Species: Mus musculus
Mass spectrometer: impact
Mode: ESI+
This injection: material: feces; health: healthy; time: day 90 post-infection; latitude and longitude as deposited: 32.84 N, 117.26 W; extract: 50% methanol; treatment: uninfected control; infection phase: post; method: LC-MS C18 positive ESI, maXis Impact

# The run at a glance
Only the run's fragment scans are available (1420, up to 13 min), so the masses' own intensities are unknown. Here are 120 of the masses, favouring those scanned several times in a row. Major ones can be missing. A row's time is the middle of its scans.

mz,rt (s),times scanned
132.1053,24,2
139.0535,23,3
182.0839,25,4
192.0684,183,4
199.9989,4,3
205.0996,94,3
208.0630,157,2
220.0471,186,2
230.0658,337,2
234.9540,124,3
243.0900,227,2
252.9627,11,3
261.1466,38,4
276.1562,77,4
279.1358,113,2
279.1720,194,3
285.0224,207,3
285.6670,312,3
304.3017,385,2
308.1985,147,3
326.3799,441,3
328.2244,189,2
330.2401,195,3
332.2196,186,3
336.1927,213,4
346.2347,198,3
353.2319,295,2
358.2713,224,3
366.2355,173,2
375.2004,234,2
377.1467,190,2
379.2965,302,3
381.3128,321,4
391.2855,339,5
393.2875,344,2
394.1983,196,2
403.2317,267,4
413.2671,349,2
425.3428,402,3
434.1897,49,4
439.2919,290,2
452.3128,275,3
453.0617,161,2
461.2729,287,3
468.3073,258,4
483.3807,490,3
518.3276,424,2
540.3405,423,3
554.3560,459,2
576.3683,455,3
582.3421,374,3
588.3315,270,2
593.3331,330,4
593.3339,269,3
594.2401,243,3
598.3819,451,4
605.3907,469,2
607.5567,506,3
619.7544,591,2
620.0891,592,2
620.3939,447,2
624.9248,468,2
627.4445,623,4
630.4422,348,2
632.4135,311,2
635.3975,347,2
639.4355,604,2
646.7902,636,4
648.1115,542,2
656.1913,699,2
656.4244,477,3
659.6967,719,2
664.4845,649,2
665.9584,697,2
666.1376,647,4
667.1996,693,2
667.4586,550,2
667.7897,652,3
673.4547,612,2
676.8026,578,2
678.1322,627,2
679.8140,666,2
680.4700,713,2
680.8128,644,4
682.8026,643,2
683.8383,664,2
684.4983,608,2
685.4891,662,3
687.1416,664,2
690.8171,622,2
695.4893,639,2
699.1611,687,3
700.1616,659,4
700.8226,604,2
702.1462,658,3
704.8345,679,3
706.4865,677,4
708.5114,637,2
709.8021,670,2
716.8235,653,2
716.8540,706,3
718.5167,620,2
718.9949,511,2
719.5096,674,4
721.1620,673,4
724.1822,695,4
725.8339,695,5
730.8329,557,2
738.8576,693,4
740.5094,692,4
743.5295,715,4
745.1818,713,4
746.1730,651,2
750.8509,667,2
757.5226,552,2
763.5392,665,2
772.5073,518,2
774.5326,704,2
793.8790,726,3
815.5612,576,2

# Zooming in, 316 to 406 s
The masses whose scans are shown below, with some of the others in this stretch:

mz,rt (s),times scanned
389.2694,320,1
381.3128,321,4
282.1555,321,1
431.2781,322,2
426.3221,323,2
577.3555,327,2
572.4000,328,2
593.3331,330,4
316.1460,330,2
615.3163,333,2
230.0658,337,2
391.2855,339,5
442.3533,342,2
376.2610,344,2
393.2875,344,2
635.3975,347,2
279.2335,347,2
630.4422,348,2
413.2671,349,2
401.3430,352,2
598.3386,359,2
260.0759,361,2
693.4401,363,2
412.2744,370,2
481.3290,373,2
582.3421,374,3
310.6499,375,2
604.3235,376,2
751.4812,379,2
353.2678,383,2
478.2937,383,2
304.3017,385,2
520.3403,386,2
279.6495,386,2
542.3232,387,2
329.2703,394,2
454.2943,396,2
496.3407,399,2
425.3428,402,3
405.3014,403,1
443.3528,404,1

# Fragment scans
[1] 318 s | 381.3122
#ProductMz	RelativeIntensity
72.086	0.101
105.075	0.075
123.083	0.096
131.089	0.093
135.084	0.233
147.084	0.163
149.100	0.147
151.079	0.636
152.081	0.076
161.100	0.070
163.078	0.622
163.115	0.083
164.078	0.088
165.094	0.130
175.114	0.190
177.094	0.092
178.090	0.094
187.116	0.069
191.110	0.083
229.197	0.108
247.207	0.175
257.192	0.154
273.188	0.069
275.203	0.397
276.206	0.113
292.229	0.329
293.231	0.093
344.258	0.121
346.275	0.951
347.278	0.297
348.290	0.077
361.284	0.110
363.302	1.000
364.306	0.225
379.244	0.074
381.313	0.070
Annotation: Best ion formula, uncertain: C22H41N2O3+. This scan alone may not settle the call.
Fragment ions: m/z 381.313 C22H41N2O3+ (precursor); m/z 363.302 C22H39N2O2+ (loss of H2O); m/z 346.275 C22H36NO2+ (loss of H2O + NH3); m/z 292.229 C18H30NO2+ (loss of C4H11NO); m/z 247.207 C17H27O+ (loss of C5H14N2O2); m/z 191.110 C12H15O2+; m/z 177.094 C11H13O2+; m/z 175.114 C12H15O+; m/z 165.094 C10H13O2+; m/z 163.078 C10H11O2+

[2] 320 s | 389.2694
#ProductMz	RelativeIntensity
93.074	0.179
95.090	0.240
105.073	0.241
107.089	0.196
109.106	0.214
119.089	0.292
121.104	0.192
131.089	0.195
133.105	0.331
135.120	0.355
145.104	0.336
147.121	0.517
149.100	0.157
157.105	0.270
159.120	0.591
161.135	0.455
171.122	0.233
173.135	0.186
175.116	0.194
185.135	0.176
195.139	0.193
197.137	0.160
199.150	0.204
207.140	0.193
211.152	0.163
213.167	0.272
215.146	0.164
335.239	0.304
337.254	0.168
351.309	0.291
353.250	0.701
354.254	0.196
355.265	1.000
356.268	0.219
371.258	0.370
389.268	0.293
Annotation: The ion is C24H37O4+. This scan alone may not settle the call.

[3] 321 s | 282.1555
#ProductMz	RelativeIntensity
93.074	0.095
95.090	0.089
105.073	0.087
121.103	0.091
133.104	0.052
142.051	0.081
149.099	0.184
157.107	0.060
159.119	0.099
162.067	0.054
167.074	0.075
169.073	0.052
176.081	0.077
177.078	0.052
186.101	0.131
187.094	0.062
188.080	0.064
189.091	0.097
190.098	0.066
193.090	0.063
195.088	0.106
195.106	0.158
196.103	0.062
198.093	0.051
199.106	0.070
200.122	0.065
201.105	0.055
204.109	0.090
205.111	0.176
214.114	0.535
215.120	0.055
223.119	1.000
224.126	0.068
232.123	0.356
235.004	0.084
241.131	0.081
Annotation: Formula: undetermined. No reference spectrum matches.

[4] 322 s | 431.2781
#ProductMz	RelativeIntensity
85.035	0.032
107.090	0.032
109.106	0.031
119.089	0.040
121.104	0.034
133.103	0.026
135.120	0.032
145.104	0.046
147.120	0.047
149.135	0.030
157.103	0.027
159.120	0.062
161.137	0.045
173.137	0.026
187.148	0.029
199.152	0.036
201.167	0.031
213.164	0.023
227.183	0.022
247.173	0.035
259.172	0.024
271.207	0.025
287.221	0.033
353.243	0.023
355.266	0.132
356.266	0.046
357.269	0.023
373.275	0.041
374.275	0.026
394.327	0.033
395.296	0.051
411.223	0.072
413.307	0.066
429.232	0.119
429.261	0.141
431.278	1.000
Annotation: The ion is C24H40NaO5+. This scan alone may not settle the call.

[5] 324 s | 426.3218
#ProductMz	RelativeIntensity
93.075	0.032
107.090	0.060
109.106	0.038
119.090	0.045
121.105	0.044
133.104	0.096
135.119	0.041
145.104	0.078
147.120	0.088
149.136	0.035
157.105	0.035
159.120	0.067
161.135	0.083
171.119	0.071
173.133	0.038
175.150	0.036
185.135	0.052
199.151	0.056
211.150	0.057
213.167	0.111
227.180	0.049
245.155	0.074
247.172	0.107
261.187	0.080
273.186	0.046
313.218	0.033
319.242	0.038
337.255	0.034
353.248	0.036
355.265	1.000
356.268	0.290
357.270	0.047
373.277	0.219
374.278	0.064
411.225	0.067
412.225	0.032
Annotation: Level 3: C24H40O5 | [M+NH4]+ | cholic acid or isomer | CC(CCC(=O)O)C1CCC2C3C(O)CC4CC(O)CCC4(C)C3CC(O)C12C.
Fragment ions: m/z 373.277 C24H37O3+ (loss of 2 H2O + NH3); m/z 355.265 C24H35O2+; m/z 337.255 C24H33O+; m/z 227.180 C17H23+; m/z 213.167 C16H21+; m/z 199.151 C15H19+; m/z 185.135 C14H17+; m/z 173.133 C13H17+; m/z 171.119 C13H15+; m/z 161.135 C12H17+; m/z 159.120 C12H15+; m/z 145.104 C11H13+; m/z 135.119 C10H15+

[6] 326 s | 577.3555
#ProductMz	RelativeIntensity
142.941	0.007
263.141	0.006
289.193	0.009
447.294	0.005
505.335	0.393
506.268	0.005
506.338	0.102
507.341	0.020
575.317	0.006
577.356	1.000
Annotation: The ion is C27H54NaO11+. This ion alone may not settle the call.

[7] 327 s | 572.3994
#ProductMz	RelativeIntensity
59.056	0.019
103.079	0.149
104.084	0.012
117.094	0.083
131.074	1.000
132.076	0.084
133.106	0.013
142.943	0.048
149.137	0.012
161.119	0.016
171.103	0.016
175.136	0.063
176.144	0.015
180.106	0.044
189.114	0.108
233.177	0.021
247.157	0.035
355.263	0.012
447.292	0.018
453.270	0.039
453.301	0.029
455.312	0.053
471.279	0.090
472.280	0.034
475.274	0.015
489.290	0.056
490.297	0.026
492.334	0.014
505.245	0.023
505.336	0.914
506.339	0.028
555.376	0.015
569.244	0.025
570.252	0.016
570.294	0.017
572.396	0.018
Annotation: The ion is C27H58NO11+. Likely class: Organooxygen compounds. This scan alone may not settle the call.
Fragment ions: m/z 189.114 C9H17O4+

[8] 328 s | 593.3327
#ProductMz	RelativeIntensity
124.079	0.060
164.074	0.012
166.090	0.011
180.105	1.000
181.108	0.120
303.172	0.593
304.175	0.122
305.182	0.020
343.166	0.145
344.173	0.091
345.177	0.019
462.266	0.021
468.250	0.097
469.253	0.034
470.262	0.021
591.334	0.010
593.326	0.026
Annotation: C33H45N4O6+; most likely C33H44N4O6 as [M+H]+. No structure assigned.
Fragment ions: m/z 180.105 C10H14NO2+
Candidates for C33H44N4O6 [M+H]+, with the chance of each: Urobilinogen, CCC1=C(C)C(Cc2[nH]c(Cc3[nH]c(CC4NC(=O)C(C)=C4CC)c(C)c3CCC(=O)O)c(CCC(=O)O)c2C)NC1=O, p=0.47; CCC1=C(C)C(Cc2[nH]c(Cc3[nH]c(CC4NC(=O)C(CC)=C4C)c(C)c3CCC(=O)O)c(CCC(=O)O)c2C)NC1=O, p=0.14; none of these, p=0.39

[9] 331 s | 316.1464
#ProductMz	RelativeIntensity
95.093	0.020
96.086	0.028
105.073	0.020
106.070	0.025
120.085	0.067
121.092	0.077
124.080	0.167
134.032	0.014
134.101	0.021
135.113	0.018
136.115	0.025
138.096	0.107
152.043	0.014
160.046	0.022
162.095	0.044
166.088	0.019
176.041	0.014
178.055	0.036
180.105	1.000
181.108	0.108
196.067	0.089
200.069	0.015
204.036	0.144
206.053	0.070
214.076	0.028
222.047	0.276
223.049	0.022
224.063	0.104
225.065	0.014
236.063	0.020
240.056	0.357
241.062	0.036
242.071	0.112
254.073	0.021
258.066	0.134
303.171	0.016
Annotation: Reads as calcium adduct ion (CaC13H26NO5+).

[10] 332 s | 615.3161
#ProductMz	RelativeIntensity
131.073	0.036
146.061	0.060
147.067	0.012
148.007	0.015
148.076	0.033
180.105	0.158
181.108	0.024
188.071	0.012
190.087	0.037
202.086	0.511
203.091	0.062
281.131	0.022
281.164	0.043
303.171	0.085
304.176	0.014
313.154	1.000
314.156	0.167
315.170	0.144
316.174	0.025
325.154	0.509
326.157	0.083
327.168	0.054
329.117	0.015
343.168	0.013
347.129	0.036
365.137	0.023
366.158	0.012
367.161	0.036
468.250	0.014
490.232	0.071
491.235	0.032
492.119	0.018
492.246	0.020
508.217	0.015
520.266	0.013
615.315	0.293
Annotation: Appears at about the same time as scan 8, and the two masses fit one molecule, C33H44N4O6, as [M+H]+ there and [M+Na]+ here. Tentatively Urobilinogen, CCC1=C(C)C(Cc2[nH]c(Cc3[nH]c(CC4NC(=O)C(C)=C4CC)c(C)c3CCC(=O)O)c(CCC(=O)O)c2C)NC1=O (C33H44N4O6, [M+Na]+).
Fragment ions: m/z 615.315 C33H44N4NaO6+ (precursor); m/z 490.232 C26H33N3NaO5+ (loss of C7H11NO); m/z 180.105 C10H14NO2+; m/z 146.061 C9H8NO+
Candidates for C33H44N4O6 [M+Na]+, with the chance of each: Urobilinogen, CCC1=C(C)C(Cc2[nH]c(Cc3[nH]c(CC4NC(=O)C(C)=C4CC)c(C)c3CCC(=O)O)c(CCC(=O)O)c2C)NC1=O, p=0.57; CCC1=C(C)C(Cc2[nH]c(Cc3[nH]c(CC4NC(=O)C(CC)=C4C)c(C)c3CCC(=O)O)c(CCC(=O)O)c2C)NC1=O, p=0.16; none of these, p=0.27

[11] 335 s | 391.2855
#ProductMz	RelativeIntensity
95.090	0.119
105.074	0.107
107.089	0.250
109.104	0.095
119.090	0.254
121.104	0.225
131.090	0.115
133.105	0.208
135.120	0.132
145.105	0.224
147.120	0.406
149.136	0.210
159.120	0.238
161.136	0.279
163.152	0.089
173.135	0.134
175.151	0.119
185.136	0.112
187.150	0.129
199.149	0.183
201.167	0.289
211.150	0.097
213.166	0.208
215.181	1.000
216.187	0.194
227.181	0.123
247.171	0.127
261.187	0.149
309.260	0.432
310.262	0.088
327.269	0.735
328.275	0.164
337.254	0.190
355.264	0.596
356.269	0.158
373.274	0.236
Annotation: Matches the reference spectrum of 12-Ketolithocholic acid. Formula C24H38O4, ion [M+H]+, structure C12(C)C(=O)CC3C(CCC4CC(O)CCC43C)C1CCC2C(C)CCC(=O)O.
Fragment ions: m/z 373.274 C24H37O3+ (loss of H2O); m/z 355.264 C24H35O2+ (loss of 2 H2O); m/z 337.254 C24H33O+ (loss of 3 H2O); m/z 327.269 C23H35O+ (loss of CH2O2 + H2O); m/z 309.260 C23H33+; m/z 261.187 C17H25O2+ (loss of C7H14O2); m/z 247.171 C16H23O2+ (loss of C8H16O2); m/z 227.181 C17H23+ (loss of C7H16O4); m/z 215.181 C16H23+ (loss of C8H16O4); m/z 213.166 C16H21+ (loss of C8H18O4); m/z 211.150 C16H19+; m/z 201.167 C15H21+ (loss of C9H18O4); m/z 199.149 C15H19+ (loss of C9H20O4); m/z 187.150 C14H19+; m/z 185.136 C14H17+; m/z 173.135 C13H17+

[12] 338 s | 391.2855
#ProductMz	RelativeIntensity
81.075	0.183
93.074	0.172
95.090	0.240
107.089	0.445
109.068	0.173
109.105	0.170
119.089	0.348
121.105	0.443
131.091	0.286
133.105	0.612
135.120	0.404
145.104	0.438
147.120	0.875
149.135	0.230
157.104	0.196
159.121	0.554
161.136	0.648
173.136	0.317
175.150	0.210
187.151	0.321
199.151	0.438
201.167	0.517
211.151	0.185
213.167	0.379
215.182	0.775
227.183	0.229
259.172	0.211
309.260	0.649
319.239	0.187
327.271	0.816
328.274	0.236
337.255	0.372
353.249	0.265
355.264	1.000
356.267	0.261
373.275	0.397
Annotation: Putatively 12-Ketolithocholic acid (C24H38O4, [M+H]+): CC(CCC(=O)O)C1CCC2C3CCC4CC(O)CCC4(C)C3CC(=O)C12C.
Fragment ions: m/z 373.275 C24H37O3+ (loss of H2O); m/z 355.264 C24H35O2+ (loss of 2 H2O); m/z 337.255 C24H33O+ (loss of 3 H2O); m/z 327.271 C23H35O+ (loss of CH2O2 + H2O); m/z 309.260 C23H33+; m/z 259.172 C17H23O2+ (loss of C7H16O2); m/z 227.183 C17H23+ (loss of C7H16O4); m/z 215.182 C16H23+ (loss of C8H16O4); m/z 213.167 C16H21+ (loss of C8H18O4); m/z 211.151 C16H19+; m/z 199.151 C15H19+ (loss of C9H20O4); m/z 187.151 C14H19+; m/z 157.104 C12H13+

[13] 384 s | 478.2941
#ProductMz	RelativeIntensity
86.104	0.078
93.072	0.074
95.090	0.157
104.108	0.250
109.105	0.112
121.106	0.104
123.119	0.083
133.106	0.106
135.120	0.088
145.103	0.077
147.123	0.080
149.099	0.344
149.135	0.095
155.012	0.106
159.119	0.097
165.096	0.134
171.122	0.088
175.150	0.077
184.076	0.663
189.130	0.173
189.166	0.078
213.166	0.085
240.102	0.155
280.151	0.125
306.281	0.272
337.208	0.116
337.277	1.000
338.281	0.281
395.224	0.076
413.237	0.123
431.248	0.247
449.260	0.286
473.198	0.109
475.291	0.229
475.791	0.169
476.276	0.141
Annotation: The ion is C23H45NO7P+. Likely class: Glycerophospholipids.
Fragment ions: m/z 395.224 C18H36O7P+ (loss of C5H9N); m/z 337.277 C21H37O3+ (loss of C2H8NO4P); m/z 306.281 C20H36NO+ (loss of C3H9O6P); m/z 240.102 C8H19NO5P+; m/z 213.166 C16H21+; m/z 189.166 C14H21+; m/z 189.130 C13H17O+; m/z 184.076 C5H15NO4P+; m/z 159.119 C12H15+; m/z 155.012 C3H8O5P+; m/z 149.135 C11H17+; m/z 145.103 C11H13+; m/z 123.119 C9H15+; m/z 104.108 C5H14NO+

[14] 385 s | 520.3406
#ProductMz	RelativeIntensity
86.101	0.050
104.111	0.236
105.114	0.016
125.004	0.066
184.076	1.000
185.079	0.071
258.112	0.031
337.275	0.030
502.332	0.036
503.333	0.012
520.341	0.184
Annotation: LPC 18:2, C26H50NO7P, [M+H]+ (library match).
Fragment ions: m/z 520.341 C26H51NO7P+ (precursor); m/z 502.332 C26H49NO6P+ (loss of H2O)

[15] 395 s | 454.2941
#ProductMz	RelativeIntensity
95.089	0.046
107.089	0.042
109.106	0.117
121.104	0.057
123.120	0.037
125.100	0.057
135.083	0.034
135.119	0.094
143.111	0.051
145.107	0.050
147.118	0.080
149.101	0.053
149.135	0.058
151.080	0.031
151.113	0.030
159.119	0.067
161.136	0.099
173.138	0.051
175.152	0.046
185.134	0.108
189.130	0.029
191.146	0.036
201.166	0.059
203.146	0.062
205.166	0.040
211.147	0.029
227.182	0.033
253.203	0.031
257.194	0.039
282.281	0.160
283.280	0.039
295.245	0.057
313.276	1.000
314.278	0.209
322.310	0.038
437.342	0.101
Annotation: [M+H]+ of LPE 16:0, C21H44NO7P (rule-based lipid annotation).
Fragment ions: m/z 313.276 C19H37O3+ (loss of C2H8NO4P); m/z 282.281 C18H36NO+ (loss of C3H9O6P); m/z 203.146 C14H19O+; m/z 201.166 C15H21+; m/z 185.134 C14H17+; m/z 159.119 C12H15+; m/z 149.135 C11H17+; m/z 147.118 C11H15+; m/z 135.119 C10H15+

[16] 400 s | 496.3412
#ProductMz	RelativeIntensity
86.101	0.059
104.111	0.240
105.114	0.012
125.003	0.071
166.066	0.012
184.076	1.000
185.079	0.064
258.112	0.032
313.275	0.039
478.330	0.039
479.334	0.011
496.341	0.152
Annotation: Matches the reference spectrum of LPC 16:0: C24H51NO7P, ion [M]+.
Fragment ions: m/z 496.341 C24H51NO7P+ (precursor); m/z 478.330 C24H49NO6P+ (loss of H2O); m/z 313.275 C19H37O3+ (loss of C5H14NO4P); m/z 258.112 C8H21NO6P+

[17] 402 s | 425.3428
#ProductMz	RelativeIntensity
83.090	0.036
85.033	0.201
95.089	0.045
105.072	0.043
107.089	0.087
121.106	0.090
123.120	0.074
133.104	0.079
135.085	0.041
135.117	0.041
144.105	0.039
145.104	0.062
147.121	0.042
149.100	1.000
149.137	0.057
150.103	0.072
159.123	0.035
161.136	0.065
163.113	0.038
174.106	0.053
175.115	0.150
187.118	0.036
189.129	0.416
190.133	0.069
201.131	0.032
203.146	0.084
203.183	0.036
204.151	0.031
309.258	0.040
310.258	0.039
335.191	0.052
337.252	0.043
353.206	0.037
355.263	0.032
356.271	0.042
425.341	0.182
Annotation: Best ion formula, uncertain: C29H45O2+. Much of the strong signal is not assigned to this ion.

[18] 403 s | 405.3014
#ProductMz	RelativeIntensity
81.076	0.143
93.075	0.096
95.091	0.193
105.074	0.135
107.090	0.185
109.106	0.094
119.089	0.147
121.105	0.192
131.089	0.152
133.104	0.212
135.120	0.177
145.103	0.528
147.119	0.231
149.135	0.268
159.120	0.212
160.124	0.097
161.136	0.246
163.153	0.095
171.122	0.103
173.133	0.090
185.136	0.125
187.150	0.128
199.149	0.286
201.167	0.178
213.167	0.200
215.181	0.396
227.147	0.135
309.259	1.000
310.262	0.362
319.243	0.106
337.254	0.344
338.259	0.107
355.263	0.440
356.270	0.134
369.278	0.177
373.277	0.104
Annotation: Tentatively methyl (3alpha)-3-hydroxy-12-oxocholan-24-oate, COC(=O)CCC(C)C1CCC2C3CCC4CC(O)CCC4(C)C3CC(=O)C12C (C25H40O4, [M+H]+).
Fragment ions: m/z 373.277 C24H37O3+ (loss of CH4O); m/z 337.254 C24H33O+; m/z 319.243 C24H31+; m/z 309.259 C23H33+; m/z 215.181 C16H23+ (loss of C9H18O4); m/z 213.167 C16H21+ (loss of C9H20O4); m/z 201.167 C15H21+; m/z 199.149 C15H19+; m/z 187.150 C14H19+; m/z 185.136 C14H17+; m/z 173.133 C13H17+; m/z 149.135 C11H17+; m/z 147.119 C11H15+; m/z 145.103 C11H13+
Candidates for C25H40O4 [M+H]+, with the chance of each: methyl (3alpha)-3-hydroxy-12-oxocholan-24-oate, COC(=O)CCC(C)C1CCC2C3CCC4CC(O)CCC4(C)C3CC(=O)C12C, p=0.52; COC1CCC2(C)C(CCC3C2CC(=O)C2(C)C(C(C)CCC(=O)O)CCC32)C1, p=0.09; COC(=O)CCC(C)C1CCC2C3CCC4CCCCC4(C)C3C(O)C(=O)C12C, p=0.08; COC(=O)CCC(C)C1CCC2C3C(=O)CC4CC(O)CCC4(C)C3CCC12C, p=0.04; none of these, p=0.27

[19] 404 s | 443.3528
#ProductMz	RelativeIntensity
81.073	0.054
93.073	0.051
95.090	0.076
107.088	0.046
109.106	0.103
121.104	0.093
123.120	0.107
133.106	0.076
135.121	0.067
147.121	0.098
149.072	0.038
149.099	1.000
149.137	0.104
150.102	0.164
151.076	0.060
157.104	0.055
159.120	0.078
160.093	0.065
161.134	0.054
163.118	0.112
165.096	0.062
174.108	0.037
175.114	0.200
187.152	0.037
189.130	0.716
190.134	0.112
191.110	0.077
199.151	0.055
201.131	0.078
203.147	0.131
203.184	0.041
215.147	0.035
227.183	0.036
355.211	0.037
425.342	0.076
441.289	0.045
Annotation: The ion is C29H47O3+. This scan alone may not settle the call. Much of the strong signal is not assigned to this ion.

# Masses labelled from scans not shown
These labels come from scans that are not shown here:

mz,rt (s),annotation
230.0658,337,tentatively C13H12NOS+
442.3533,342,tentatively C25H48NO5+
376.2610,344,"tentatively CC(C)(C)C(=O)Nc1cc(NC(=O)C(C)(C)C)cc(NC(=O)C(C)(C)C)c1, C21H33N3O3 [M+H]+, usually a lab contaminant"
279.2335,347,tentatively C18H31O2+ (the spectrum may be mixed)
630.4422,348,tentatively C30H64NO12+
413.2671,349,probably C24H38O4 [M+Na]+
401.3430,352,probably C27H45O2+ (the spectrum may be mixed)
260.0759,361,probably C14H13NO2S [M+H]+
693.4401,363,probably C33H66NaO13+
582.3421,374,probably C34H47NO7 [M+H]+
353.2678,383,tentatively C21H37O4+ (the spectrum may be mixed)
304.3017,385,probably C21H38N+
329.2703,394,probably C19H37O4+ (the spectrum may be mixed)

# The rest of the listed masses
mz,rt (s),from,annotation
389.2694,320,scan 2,probably C24H37O4+
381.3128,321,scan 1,tentatively C22H41N2O3+
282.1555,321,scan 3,unlabelled
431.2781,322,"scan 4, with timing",probably [M+Na]+ of the molecule that gives 426.3221 (tentatively cholic acid or an isomer)
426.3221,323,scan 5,"tentatively cholic acid or an isomer, C24H40O5 [M+NH4]+"
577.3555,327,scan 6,probably C27H54NaO11+
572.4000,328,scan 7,probably C27H58NO11+
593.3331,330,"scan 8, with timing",probably [M+H]+ of the molecule that gives 615.3163 (tentatively Urobilinogen)
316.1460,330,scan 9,probably a calcium adduct ion
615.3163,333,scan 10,"tentatively Urobilinogen, C33H44N4O6 [M+Na]+"
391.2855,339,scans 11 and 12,"putatively 12-Ketolithocholic acid, C24H38O4 [M+H]+"
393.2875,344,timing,"probably [M+NH4]+ of the molecule that gives 376.2610 (C21H33N3O3), usually a lab contaminant"
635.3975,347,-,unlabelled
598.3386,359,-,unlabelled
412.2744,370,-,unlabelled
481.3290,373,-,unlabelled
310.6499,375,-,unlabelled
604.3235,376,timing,probably [M+Na]+ of the molecule that gives 582.3421 (C34H47NO7)
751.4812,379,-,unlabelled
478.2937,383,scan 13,C23H45NO7P+
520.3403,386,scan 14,"putatively LPC 18:2, C26H50NO7P [M+H]+"
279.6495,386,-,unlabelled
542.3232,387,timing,probably [M+Na]+ of the molecule that gives 520.3403 (putatively LPC 18:2)
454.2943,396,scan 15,"LPE 16:0, C21H44NO7P [M+H]+"
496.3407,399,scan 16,"putatively LPC 16:0, C24H51NO7P [M]+"
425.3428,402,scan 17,tentatively C29H45O2+ (the spectrum may be mixed)
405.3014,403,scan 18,"tentatively methyl (3alpha)-3-hydroxy-12-oxocholan-24-oate, C25H40O4 [M+H]+"
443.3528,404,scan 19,probably C29H47O3+ (the spectrum may be mixed)

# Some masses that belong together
- At 323 s, 2 masses probably come from one molecule, tentatively cholic acid or an isomer (C24H40O5): 426.3221 [M+NH4]+ and 431.2781 [M+Na]+.
- At 333 s, 2 masses probably come from one molecule, tentatively Urobilinogen (C33H44N4O6): 615.3163 [M+Na]+ and 593.3331 [M+H]+.
- At 344 s, 2 masses probably come from one molecule, tentatively CC(C)(C)C(=O)Nc1cc(NC(=O)C(C)(C)C)cc(NC(=O)C(C)(C)C)c1 (C21H33N3O3), usually a lab contaminant: 376.2610 [M+H]+ and 393.2875 [M+NH4]+.
- At 374 s, 2 masses probably come from one molecule, C34H47NO7: 582.3421 [M+H]+ and 604.3235 [M+Na]+.
- At 386 s, 2 masses probably come from one molecule, putatively LPC 18:2 (C26H50NO7P): 520.3403 [M+H]+ and 542.3232 [M+Na]+.